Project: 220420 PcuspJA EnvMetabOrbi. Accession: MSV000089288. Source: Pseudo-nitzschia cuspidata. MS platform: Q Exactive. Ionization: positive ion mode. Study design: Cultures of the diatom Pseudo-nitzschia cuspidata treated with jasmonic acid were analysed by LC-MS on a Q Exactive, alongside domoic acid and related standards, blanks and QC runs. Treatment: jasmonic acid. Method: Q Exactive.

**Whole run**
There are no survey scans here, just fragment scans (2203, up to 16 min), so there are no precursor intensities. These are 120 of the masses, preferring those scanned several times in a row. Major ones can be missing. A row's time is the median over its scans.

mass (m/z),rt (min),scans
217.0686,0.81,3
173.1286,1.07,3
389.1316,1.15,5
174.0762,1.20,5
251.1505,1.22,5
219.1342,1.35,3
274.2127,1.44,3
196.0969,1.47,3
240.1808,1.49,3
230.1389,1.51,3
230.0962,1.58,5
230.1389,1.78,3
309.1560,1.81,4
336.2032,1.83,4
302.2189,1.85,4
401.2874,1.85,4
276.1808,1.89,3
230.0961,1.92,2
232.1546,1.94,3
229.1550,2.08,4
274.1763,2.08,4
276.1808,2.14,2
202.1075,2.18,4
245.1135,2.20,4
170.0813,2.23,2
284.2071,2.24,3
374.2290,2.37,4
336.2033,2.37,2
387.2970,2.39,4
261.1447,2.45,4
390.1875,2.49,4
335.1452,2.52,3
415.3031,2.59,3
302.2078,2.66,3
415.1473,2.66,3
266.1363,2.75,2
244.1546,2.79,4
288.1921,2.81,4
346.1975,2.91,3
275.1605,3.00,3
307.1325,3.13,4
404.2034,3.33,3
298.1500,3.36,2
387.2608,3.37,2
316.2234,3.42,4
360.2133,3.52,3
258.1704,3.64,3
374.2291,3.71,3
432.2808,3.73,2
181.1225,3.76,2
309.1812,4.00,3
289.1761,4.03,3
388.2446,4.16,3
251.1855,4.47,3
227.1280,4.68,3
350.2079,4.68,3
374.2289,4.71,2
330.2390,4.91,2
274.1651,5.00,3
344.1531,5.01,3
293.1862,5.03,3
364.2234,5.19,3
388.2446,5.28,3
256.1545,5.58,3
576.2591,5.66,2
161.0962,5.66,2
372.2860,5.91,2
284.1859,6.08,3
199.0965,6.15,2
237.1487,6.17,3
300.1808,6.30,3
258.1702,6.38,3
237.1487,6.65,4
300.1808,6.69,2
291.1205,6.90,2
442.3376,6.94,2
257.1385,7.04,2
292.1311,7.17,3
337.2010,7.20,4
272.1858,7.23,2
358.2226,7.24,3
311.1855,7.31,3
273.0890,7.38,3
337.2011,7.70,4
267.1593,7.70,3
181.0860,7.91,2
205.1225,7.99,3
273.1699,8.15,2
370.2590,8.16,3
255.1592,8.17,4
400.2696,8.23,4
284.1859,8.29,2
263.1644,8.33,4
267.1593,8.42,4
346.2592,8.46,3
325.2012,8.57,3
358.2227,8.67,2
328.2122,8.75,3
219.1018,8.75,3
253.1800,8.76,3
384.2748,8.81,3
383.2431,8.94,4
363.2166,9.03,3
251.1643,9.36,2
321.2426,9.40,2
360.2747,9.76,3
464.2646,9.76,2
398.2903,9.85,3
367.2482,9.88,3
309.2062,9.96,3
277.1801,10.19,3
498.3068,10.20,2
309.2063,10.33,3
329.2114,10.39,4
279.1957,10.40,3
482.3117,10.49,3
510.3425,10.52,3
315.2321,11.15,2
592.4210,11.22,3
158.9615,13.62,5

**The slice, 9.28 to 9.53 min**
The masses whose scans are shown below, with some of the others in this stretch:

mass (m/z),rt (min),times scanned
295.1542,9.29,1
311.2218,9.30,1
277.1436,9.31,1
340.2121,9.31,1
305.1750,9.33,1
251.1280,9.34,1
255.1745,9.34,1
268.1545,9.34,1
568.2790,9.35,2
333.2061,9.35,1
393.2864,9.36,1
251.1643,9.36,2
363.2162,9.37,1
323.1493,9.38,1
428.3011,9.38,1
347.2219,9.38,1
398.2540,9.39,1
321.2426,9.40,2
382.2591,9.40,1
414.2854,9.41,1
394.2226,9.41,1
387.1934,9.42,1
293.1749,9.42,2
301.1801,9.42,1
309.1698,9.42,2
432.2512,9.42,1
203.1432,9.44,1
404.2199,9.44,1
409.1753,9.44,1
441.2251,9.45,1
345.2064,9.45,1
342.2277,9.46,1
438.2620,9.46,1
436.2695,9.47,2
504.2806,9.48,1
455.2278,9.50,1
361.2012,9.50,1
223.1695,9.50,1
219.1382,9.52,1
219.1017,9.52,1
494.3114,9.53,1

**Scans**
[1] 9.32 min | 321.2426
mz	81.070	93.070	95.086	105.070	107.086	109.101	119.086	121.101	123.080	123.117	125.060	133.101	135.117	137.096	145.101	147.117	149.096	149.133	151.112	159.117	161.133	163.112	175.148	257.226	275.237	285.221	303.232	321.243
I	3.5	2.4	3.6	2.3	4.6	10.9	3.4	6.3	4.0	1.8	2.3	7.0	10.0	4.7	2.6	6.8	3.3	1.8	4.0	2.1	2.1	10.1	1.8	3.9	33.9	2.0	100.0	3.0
Likely formula C20H32O3 ([M+H]+, ion C20H33O3+).
Ranked candidates for C20H32O3 [M+H]+:
  12,15-Epoxy-13,14-dimethyloctadeca-12,14,16-trienoic acid, CC=Cc1oc(CCCCCCCCCCC(=O)O)c(C)c1C: 44%
  6-Oxocativic acid, CC1=CC(=O)C2C(C)(C)CCCC2(C)C1CCC(C)CC(=O)O: 6%
  something else: 50%
Fragment ions:
  321.243 C20H33O3+ precursor
  303.232 C20H31O2+ loss of H2O
  275.237 C19H31O+ loss of CH2O2
  163.112 C11H15O+
  147.117 C11H15+
  137.096 C9H13O+
  135.117 C10H15+
  109.101 C8H13+
  107.086 C8H11+

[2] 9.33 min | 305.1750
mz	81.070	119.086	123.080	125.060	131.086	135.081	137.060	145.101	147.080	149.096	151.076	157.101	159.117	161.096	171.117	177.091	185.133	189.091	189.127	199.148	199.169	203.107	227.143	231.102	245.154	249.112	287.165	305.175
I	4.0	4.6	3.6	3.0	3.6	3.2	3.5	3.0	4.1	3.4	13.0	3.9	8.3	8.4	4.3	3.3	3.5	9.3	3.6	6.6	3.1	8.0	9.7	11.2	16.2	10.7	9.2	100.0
Composition C18H25O4+; not identified further.
Fragment ions:
  305.175 C18H25O4+ precursor
  287.165 C18H23O3+ loss of H2O
  249.112 C14H17O4+ loss of C4H8
  245.154 C16H21O2+ loss of C2H4O2
  231.102 C14H15O3+ loss of C4H10O
  227.143 C16H19O+ loss of C2H6O3
  203.107 C13H15O2+
  199.148 C15H19+
  189.127 C13H17O+
  189.091 C12H13O2+
  185.133 C14H17+
  177.091 C11H13O2+
  171.117 C13H15+
  161.096 C11H13O+
  159.117 C12H15+
  157.101 C12H13+
  151.076 C9H11O2+
  149.096 C10H13O+
  147.080 C10H11O+
  145.101 C11H13+
  137.060 C8H9O2+
  135.081 C9H11O+
  131.086 C10H11+
  125.060 C7H9O2+
  119.086 C9H11+
  81.070 C6H9+

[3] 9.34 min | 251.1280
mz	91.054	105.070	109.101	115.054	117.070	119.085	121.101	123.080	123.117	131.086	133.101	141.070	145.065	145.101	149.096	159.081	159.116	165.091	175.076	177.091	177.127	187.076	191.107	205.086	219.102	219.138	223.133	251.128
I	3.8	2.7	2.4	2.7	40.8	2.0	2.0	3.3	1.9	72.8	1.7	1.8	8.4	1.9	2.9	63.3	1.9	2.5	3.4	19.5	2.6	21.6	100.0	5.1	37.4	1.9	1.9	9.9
Composition C14H19O4+; not identified further.
Fragment ions:
  251.128 C14H19O4+ precursor
  219.102 C13H15O3+ loss of CH4O
  205.086 C12H13O3+ loss of C2H6O
  191.107 C12H15O2+ loss of C2H4O2
  187.076 C12H11O2+
  177.091 C11H13O2+ loss of C3H6O2
  159.081 C11H11O+ loss of C3H8O3
  145.065 C10H9O+
  131.086 C10H11+
  117.070 C9H9+

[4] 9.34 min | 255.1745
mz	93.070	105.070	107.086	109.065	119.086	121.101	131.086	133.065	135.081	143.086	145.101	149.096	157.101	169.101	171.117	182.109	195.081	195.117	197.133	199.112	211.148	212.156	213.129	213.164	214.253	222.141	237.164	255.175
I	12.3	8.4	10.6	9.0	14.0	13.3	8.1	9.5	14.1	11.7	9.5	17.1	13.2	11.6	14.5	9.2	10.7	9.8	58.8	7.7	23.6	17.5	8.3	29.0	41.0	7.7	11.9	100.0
Composition C18H23O+; not identified further.
Fragment ions:
  255.175 C18H23O+ precursor
  237.164 C18H21+ loss of H2O
  222.141 C17H18+•
  213.164 C16H21+ loss of C2H2O
  212.156 C16H20+•
  211.148 C16H19+ loss of C2H4O
  199.112 C14H15O+ loss of C4H8
  197.133 C15H17+ loss of C3H6O
  195.117 C15H15+ loss of C3H8O
  182.109 C14H14+•
  171.117 C13H15+ loss of C5H8O
  169.101 C13H13+ loss of C5H10O
  157.101 C12H13+ loss of C6H10O
  149.096 C10H13O+
  145.101 C11H13+
  143.086 C11H11+
  135.081 C9H11O+
  133.065 C9H9O+
  131.086 C10H11+
  119.086 C9H11+
  109.065 C7H9O+
  107.086 C8H11+
  105.070 C8H9+
  93.070 C7H9+

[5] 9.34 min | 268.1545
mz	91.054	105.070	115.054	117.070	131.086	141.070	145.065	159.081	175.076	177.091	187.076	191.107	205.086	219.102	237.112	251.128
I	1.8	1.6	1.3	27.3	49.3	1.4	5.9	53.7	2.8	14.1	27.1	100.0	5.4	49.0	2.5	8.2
Composition C14H22NO4+; not identified further.
Fragment ions:
  251.128 C14H19O4+ loss of NH3
  219.102 C13H15O3+
  205.086 C12H13O3+
  191.107 C12H15O2+ loss of C2H7NO2
  187.076 C12H11O2+
  177.091 C11H13O2+ loss of C3H9NO2
  159.081 C11H11O+
  145.065 C10H9O+
  131.086 C10H11+
  117.070 C9H9+

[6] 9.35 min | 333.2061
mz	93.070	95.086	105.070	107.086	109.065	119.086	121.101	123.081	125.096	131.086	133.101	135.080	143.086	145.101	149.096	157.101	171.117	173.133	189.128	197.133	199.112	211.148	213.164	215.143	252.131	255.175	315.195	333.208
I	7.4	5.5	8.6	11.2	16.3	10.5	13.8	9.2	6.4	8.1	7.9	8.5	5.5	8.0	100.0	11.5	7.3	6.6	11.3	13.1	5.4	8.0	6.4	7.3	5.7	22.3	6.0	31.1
Composition C20H29O4+; not identified further.
Fragment ions:
  333.208 C20H29O4+ precursor
  255.175 C18H23O+ loss of C2H6O3
  215.143 C15H19O+
  213.164 C16H21+
  211.148 C16H19+
  199.112 C14H15O+
  197.133 C15H17+
  189.128 C13H17O+
  173.133 C13H17+
  171.117 C13H15+
  157.101 C12H13+
  149.096 C10H13O+
  145.101 C11H13+
  143.086 C11H11+
  135.080 C9H11O+
  131.086 C10H11+
  125.096 C8H13O+
  119.086 C9H11+
  109.065 C7H9O+
  107.086 C8H11+
  105.070 C8H9+
  95.086 C7H11+
  93.070 C7H9+

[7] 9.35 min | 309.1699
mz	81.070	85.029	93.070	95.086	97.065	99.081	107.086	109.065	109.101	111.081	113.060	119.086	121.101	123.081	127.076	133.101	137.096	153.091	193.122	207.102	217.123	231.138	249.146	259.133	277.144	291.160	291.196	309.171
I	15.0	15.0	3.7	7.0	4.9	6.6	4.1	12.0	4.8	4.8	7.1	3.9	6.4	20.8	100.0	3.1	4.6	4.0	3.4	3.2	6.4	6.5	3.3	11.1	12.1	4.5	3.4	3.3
Tentative composition C17H25O5+.
Fragment ions:
  309.171 C17H25O5+ precursor
  291.160 C17H23O4+ loss of H2O
  277.144 C16H21O4+ loss of CH4O
  259.133 C16H19O3+
  231.138 C15H19O2+ loss of C2H6O3
  217.123 C14H17O2+ loss of C3H8O3
  137.096 C9H13O+
  127.076 C7H11O2+
  113.060 C6H9O2+
  111.081 C7H11O+
  109.101 C8H13+
  109.065 C7H9O+
  107.086 C8H11+
  99.081 C6H11O+
  97.065 C6H9O+
  95.086 C7H11+
  85.029 C4H5O2+
  81.070 C6H9+

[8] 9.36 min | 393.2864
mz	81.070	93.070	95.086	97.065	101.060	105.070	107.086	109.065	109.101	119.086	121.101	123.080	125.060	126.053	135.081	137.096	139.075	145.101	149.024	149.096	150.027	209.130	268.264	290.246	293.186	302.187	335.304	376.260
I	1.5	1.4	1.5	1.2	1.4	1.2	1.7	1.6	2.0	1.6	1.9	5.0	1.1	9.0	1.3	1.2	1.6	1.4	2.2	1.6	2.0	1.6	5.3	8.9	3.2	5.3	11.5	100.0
Level 4: C21H36N4O3 | [M+H]+.
Fragment ions:
  376.260 C21H34N3O3+ loss of NH3
  268.264 C17H34NO+

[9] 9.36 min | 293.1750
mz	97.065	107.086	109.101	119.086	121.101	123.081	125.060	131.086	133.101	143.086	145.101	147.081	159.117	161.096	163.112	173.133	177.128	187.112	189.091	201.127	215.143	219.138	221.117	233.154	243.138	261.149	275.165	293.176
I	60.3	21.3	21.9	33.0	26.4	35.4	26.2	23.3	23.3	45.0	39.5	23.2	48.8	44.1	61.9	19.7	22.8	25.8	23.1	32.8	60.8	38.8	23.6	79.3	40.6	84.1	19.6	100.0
Composition C17H25O4+; not identified further.
Fragment ions:
  293.176 C17H25O4+ precursor
  275.165 C17H23O3+ loss of H2O
  261.149 C16H21O3+ loss of CH4O
  243.138 C16H19O2+
  233.154 C15H21O2+ loss of C2H4O2
  221.117 C13H17O3+ loss of C4H8O
  219.138 C14H19O2+ loss of C3H6O2
  215.143 C15H19O+ loss of C2H6O3
  201.127 C14H17O+ loss of C3H8O3
  189.091 C12H13O2+
  187.112 C13H15O+
  177.128 C12H17O+
  173.133 C13H17+
  163.112 C11H15O+
  161.096 C11H13O+
  159.117 C12H15+
  147.081 C10H11O+
  145.101 C11H13+
  143.086 C11H11+
  131.086 C10H11+
  125.060 C7H9O2+
  119.086 C9H11+
  109.101 C8H13+
  107.086 C8H11+
  97.065 C6H9O+

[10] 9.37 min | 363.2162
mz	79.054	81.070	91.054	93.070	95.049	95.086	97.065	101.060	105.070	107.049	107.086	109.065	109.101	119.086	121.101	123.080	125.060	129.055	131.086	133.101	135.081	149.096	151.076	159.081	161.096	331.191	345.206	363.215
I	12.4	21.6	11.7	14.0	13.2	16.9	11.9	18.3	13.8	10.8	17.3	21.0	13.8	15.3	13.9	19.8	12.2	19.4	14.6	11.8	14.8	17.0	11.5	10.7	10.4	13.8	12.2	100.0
Tentative composition C21H31O5+.
Fragment ions:
  363.215 C21H31O5+ precursor
  345.206 C21H29O4+ loss of H2O
  331.191 C20H27O4+ loss of CH4O
  161.096 C11H13O+
  159.081 C11H11O+
  151.076 C9H11O2+
  149.096 C10H13O+
  135.081 C9H11O+
  131.086 C10H11+
  129.055 C6H9O3+
  125.060 C7H9O2+
  119.086 C9H11+
  109.101 C8H13+
  109.065 C7H9O+
  107.086 C8H11+
  107.049 C7H7O+
  105.070 C8H9+
  101.060 C5H9O2+
  97.065 C6H9O+
  95.086 C7H11+
  95.049 C6H7O+
  93.070 C7H9+
  91.054 C7H7+
  81.070 C6H9+
  79.054 C6H7+

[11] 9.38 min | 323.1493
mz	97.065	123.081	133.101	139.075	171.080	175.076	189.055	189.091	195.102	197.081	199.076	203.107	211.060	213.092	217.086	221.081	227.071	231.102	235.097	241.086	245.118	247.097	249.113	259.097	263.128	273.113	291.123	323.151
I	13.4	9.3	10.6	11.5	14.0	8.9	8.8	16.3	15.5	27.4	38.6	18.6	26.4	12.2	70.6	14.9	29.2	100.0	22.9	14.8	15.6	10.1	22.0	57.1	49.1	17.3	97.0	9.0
[M+H]+ of C17H22O6; a weak lead is COC(=O)CCC(C)=CCC1=C(C)C(=O)C(OC)=C(OC)C1=O or something close to it.
Ranked candidates for C17H22O6 [M+H]+:
  COC(=O)CCC(C)=CCC1=C(C)C(=O)C(OC)=C(OC)C1=O: 35%
  COC(=O)C1CCC(C2=C(C)C(=O)C(OC)=C(OC)C2=O)CC1: 3%
  something else: 62%
Fragment ions:
  323.151 C17H23O6+ precursor
  291.123 C16H19O5+ loss of CH4O
  273.113 C16H17O4+
  263.128 C15H19O4+ loss of C2H4O2
  259.097 C15H15O4+
  249.113 C14H17O4+ loss of C3H6O2
  247.097 C14H15O4+ loss of C3H8O2
  245.118 C15H17O3+ loss of C2H6O3
  241.086 C15H13O3+
  235.097 C13H15O4+ loss of C4H8O2
  231.102 C14H15O3+ loss of C3H8O3
  227.071 C14H11O3+
  221.081 C12H13O4+
  217.086 C13H13O3+
  213.092 C14H13O2+
  211.060 C10H11O5+
  203.107 C13H15O2+
  197.081 C10H13O4+
  195.102 C11H15O3+
  189.091 C12H13O2+
  189.055 C11H9O3+
  175.076 C11H11O2+
  171.080 C12H11O+
  139.075 C8H11O2+
  97.065 C6H9O+

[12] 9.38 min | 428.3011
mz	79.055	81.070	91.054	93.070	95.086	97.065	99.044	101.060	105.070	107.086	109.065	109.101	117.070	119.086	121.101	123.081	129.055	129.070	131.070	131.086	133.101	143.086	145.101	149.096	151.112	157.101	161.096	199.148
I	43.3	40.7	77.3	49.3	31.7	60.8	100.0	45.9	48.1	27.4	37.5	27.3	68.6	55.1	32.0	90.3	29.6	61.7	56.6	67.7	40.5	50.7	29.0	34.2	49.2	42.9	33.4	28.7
Likely formula C23H38O6 ([M+NH4]+, ion C23H42NO6+).
Fragment ions:
  199.148 C15H19+
  161.096 C11H13O+
  157.101 C12H13+
  151.112 C10H15O+
  149.096 C10H13O+
  145.101 C11H13+
  143.086 C11H11+
  131.086 C10H11+
  131.070 C6H11O3+
  129.070 C10H9+
  129.055 C6H9O3+
  119.086 C9H11+
  117.070 C9H9+
  109.101 C8H13+
  109.065 C7H9O+
  107.086 C8H11+
  105.070 C8H9+
  101.060 C5H9O2+
  99.044 C5H7O2+
  97.065 C6H9O+
  95.086 C7H11+
  93.070 C7H9+
  91.054 C7H7+
  81.070 C6H9+
  79.055 C6H7+

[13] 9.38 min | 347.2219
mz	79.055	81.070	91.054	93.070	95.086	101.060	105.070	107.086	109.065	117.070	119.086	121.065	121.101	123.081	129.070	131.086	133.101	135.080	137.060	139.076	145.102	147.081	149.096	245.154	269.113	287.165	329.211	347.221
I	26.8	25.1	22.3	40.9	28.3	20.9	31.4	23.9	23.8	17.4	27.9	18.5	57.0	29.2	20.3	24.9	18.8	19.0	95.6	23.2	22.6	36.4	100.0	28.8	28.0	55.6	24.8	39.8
Composition C21H31O4+; not identified further.
Fragment ions:
  347.221 C21H31O4+ precursor
  329.211 C21H29O3+ loss of H2O
  287.165 C18H23O3+ loss of C3H8O
  245.154 C16H21O2+
  149.096 C10H13O+
  147.081 C10H11O+
  145.102 C11H13+
  139.076 C8H11O2+
  137.060 C8H9O2+
  135.080 C9H11O+
  131.086 C10H11+
  129.070 C10H9+
  121.065 C8H9O+
  119.086 C9H11+
  117.070 C9H9+
  109.065 C7H9O+
  107.086 C8H11+
  105.070 C8H9+
  101.060 C5H9O2+
  95.086 C7H11+
  93.070 C7H9+
  91.054 C7H7+
  81.070 C6H9+
  79.055 C6H7+

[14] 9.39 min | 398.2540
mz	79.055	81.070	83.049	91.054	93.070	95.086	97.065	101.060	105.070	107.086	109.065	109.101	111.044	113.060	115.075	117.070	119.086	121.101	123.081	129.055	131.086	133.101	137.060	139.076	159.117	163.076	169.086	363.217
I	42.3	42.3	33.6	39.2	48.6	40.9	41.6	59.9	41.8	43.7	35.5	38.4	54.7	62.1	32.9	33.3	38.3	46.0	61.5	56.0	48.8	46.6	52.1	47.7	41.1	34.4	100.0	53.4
Composition C21H36NO6+; not identified further.
Fragment ions:
  363.217 C21H31O5+ loss of H2O + NH3
  169.086 C9H13O3+
  163.076 C10H11O2+
  159.117 C12H15+
  139.076 C8H11O2+
  137.060 C8H9O2+
  131.086 C10H11+
  129.055 C6H9O3+
  119.086 C9H11+
  117.070 C9H9+
  115.075 C6H11O2+
  113.060 C6H9O2+
  111.044 C6H7O2+
  109.101 C8H13+
  109.065 C7H9O+
  107.086 C8H11+
  105.070 C8H9+
  101.060 C5H9O2+
  97.065 C6H9O+
  95.086 C7H11+
  93.070 C7H9+
  91.054 C7H7+
  83.049 C5H7O+
  81.070 C6H9+
  79.055 C6H7+

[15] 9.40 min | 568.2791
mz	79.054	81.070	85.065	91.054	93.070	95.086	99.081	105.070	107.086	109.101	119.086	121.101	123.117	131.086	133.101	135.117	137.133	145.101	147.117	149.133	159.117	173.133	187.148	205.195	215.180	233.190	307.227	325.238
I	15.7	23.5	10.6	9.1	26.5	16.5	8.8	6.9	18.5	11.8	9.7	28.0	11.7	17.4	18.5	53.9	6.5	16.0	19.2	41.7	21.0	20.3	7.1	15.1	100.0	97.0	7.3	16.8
Tentatively the lipid SQMG 16:3 (C25H42O11S, [M+NH4]+).
Fragment ions:
  325.238 C19H33O4+
  307.227 C19H31O3+
  233.190 C16H25O+
  215.180 C16H23+
  205.195 C15H25+
  187.148 C14H19+
  173.133 C13H17+
  159.117 C12H15+
  149.133 C11H17+
  147.117 C11H15+
  145.101 C11H13+
  137.133 C10H17+
  135.117 C10H15+
  131.086 C10H11+
  123.117 C9H15+
  119.086 C9H11+
  109.101 C8H13+
  107.086 C8H11+
  105.070 C8H9+
  99.081 C6H11O+
  95.086 C7H11+
  93.070 C7H9+
  91.054 C7H7+
  85.065 C5H9O+
  81.070 C6H9+
  79.054 C6H7+

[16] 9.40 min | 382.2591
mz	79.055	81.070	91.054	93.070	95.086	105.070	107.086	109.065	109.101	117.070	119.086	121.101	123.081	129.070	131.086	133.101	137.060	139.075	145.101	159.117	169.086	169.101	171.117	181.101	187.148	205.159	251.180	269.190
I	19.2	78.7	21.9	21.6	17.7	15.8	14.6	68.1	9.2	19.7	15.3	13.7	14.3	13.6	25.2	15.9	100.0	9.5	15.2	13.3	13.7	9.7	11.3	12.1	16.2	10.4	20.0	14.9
Likely formula C21H32O5 ([M+NH4]+, ion C21H36NO5+).
Fragment ions:
  269.190 C19H25O+
  251.180 C19H23+
  205.159 C14H21O+
  187.148 C14H19+
  181.101 C14H13+
  171.117 C13H15+
  169.101 C13H13+
  169.086 C9H13O3+
  159.117 C12H15+
  145.101 C11H13+
  139.075 C8H11O2+
  137.060 C8H9O2+
  131.086 C10H11+
  129.070 C10H9+
  119.086 C9H11+
  117.070 C9H9+
  109.101 C8H13+
  109.065 C7H9O+
  107.086 C8H11+
  105.070 C8H9+
  95.086 C7H11+
  93.070 C7H9+
  91.054 C7H7+
  81.070 C6H9+
  79.055 C6H7+

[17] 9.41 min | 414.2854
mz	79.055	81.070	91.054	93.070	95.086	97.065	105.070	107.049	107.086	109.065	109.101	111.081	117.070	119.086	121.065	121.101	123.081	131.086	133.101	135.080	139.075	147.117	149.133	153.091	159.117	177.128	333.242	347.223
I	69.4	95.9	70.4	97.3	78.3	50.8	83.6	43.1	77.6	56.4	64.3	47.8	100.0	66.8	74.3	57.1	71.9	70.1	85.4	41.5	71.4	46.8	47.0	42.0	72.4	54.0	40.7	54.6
Composition C22H40NO6+; not identified further.
Fragment ions:
  347.223 C21H31O4+
  333.242 C21H33O3+
  177.128 C12H17O+
  159.117 C12H15+
  153.091 C9H13O2+
  149.133 C11H17+
  147.117 C11H15+
  139.075 C8H11O2+
  135.080 C9H11O+
  131.086 C10H11+
  121.065 C8H9O+
  119.086 C9H11+
  117.070 C9H9+
  111.081 C7H11O+
  109.101 C8H13+
  109.065 C7H9O+
  107.086 C8H11+
  107.049 C7H7O+
  105.070 C8H9+
  97.065 C6H9O+
  95.086 C7H11+
  93.070 C7H9+
  91.054 C7H7+
  81.070 C6H9+
  79.055 C6H7+

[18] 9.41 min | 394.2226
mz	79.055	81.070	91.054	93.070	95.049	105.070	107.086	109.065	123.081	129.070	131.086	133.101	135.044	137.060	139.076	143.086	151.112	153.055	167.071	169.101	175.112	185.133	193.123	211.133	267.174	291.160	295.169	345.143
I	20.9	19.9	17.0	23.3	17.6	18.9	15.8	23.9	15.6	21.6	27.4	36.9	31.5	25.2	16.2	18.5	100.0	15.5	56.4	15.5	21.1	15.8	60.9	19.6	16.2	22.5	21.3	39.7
Likely formula C21H28O6 ([M+NH4]+, ion C21H32NO6+).
Fragment ions:
  295.169 C20H23O2+
  291.160 C17H23O4+
  267.174 C19H23O+
  211.133 C12H19O3+
  193.123 C12H17O2+
  185.133 C14H17+
  175.112 C12H15O+
  169.101 C13H13+
  167.071 C9H11O3+
  153.055 C8H9O3+
  151.112 C10H15O+
  143.086 C11H11+
  139.076 C8H11O2+
  137.060 C8H9O2+
  135.044 C8H7O2+
  131.086 C10H11+
  129.070 C10H9+
  109.065 C7H9O+
  107.086 C8H11+
  105.070 C8H9+
  95.049 C6H7O+
  93.070 C7H9+
  91.054 C7H7+
  81.070 C6H9+
  79.055 C6H7+

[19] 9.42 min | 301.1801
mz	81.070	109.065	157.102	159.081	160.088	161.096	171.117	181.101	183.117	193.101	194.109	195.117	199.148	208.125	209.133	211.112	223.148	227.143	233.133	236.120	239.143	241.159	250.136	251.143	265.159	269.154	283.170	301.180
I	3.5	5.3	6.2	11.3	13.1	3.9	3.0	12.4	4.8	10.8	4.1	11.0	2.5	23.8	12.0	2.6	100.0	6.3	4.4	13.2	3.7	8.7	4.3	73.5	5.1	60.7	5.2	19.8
Composition C19H25O3+; not identified further.
Fragment ions:
  301.180 C19H25O3+ precursor
  283.170 C19H23O2+ loss of H2O
  269.154 C18H21O2+ loss of CH4O
  265.159 C19H21O+ loss of 2 H2O
  251.143 C18H19O+
  241.159 C17H21O+ loss of C2H4O2
  236.120 C17H16O+•
  233.133 C18H17+
  227.143 C16H19O+ loss of C3H6O2
  223.148 C17H19+ loss of C2H6O3
  209.133 C16H17+ loss of C3H8O3
  208.125 C16H16+•
  195.117 C15H15+
  183.117 C14H15+
  181.101 C14H13+
  160.088 C11H12O+•
  159.081 C11H11O+
  157.102 C12H13+
  109.065 C7H9O+

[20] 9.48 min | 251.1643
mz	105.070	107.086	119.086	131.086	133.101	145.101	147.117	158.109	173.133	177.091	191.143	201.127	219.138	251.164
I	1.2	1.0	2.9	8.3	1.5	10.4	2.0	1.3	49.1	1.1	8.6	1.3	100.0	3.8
Composition C15H23O3+; not identified further.
Fragment ions:
  251.164 C15H23O3+ precursor
  219.138 C14H19O2+ loss of CH4O
  191.143 C13H19O+ loss of C2H4O2
  173.133 C13H17+ loss of C2H6O3
  145.101 C11H13+
  131.086 C10H11+

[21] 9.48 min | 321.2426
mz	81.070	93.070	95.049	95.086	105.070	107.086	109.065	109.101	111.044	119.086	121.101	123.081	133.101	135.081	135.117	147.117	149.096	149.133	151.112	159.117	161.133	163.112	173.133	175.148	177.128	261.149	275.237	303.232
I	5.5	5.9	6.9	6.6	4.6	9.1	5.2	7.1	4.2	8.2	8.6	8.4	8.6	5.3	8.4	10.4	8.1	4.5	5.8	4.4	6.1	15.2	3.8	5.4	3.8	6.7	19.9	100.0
Likely formula C20H32O3 ([M+H]+, ion C20H33O3+).
Ranked candidates for C20H32O3 [M+H]+:
  12,15-Epoxy-13,14-dimethyloctadeca-12,14,16-trienoic acid, CC=Cc1oc(CCCCCCCCCCC(=O)O)c(C)c1C: 44%
  6-Oxocativic acid, CC1=CC(=O)C2C(C)(C)CCCC2(C)C1CCC(C)CC(=O)O: 6%
  something else: 50%
Fragment ions:
  303.232 C20H31O2+ loss of H2O
  275.237 C19H31O+ loss of CH2O2
  175.148 C13H19+
  163.112 C11H15O+
  161.133 C12H17+
  159.117 C12H15+
  151.112 C10H15O+
  149.133 C11H17+
  149.096 C10H13O+
  147.117 C11H15+
  135.117 C10H15+
  135.081 C9H11O+
  119.086 C9H11+
  111.044 C6H7O2+
  109.101 C8H13+
  109.065 C7H9O+
  107.086 C8H11+
  105.070 C8H9+
  95.086 C7H11+
  95.049 C6H7O+
  93.070 C7H9+
  81.070 C6H9+

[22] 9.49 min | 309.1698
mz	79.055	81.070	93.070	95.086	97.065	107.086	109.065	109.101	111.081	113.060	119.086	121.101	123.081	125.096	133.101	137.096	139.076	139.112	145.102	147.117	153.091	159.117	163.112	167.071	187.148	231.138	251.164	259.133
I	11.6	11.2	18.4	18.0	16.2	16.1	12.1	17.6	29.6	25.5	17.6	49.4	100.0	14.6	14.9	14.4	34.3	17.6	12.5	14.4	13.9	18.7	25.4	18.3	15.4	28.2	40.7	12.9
Composition C17H25O5+; not identified further.
Fragment ions:
  259.133 C16H19O3+
  251.164 C15H23O3+ loss of C2H2O2
  231.138 C15H19O2+ loss of C2H6O3
  187.148 C14H19+
  167.071 C9H11O3+
  163.112 C11H15O+
  159.117 C12H15+
  153.091 C9H13O2+
  147.117 C11H15+
  145.102 C11H13+
  139.112 C9H15O+
  139.076 C8H11O2+
  137.096 C9H13O+
  125.096 C8H13O+
  119.086 C9H11+
  113.060 C6H9O2+
  111.081 C7H11O+
  109.101 C8H13+
  109.065 C7H9O+
  107.086 C8H11+
  97.065 C6H9O+
  95.086 C7H11+
  93.070 C7H9+
  81.070 C6H9+
  79.055 C6H7+

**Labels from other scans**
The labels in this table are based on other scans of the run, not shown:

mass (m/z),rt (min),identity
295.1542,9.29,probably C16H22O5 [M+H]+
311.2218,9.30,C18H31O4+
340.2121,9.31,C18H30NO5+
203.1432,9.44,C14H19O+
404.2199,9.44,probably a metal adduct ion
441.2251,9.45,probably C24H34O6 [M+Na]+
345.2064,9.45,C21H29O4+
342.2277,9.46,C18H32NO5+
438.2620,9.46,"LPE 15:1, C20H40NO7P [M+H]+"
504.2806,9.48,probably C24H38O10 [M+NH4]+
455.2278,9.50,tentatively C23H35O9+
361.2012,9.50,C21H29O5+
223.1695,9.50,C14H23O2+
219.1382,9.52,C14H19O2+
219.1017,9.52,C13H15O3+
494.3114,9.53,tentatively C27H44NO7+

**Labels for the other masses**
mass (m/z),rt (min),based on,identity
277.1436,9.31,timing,probably [M+H-H2O]+ of the molecule that gives 295.1542 (C16H22O5)
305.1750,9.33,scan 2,C18H25O4+
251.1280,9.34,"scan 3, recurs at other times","C14H19O4+ (perhaps background, or a peak's tail)"
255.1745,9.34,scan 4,C18H23O+
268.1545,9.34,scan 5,C14H22NO4+
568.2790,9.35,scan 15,"tentatively SQMG 16:3, C25H42O11S [M+NH4]+"
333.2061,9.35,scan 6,C20H29O4+
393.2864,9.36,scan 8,probably C21H36N4O3 [M+H]+
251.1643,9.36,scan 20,C15H23O3+
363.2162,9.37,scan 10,tentatively C21H31O5+
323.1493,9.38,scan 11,"tentatively COC(=O)CCC(C)=CCC1=C(C)C(=O)C(OC)=C(OC)C1=O or an isomer, C17H22O6 [M+H]+"
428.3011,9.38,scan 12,probably C23H38O6 [M+NH4]+
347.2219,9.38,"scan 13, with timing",probably [M+H-H2O]+ of the molecule that gives 382.2591 (C21H32O5)
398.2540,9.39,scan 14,C21H36NO6+
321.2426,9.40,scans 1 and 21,probably C20H32O3 [M+H]+
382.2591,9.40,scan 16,probably C21H32O5 [M+NH4]+
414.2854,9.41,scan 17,C22H40NO6+
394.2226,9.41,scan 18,probably C21H28O6 [M+NH4]+
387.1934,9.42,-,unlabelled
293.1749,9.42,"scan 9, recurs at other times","C17H25O4+ (perhaps background, or a peak's tail)"
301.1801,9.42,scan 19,C19H25O3+
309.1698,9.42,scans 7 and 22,tentatively C17H25O5+
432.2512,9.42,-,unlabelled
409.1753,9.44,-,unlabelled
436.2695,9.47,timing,probably [M+NH4]+ of the molecule that gives 441.2251 (C24H34O6)

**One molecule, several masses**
- At 9.29 min, 2 masses probably come from one molecule, C16H22O5: 295.1542 [M+H]+ and 277.1436 [M+H-H2O]+.
- At 9.40 min, 2 masses probably come from one molecule, C21H32O5: 382.2591 [M+NH4]+ and 347.2219 [M+H-H2O]+.
- At 9.45 min, 2 masses probably come from one molecule, C24H34O6: 441.2251 [M+Na]+ and 436.2695 [M+NH4]+.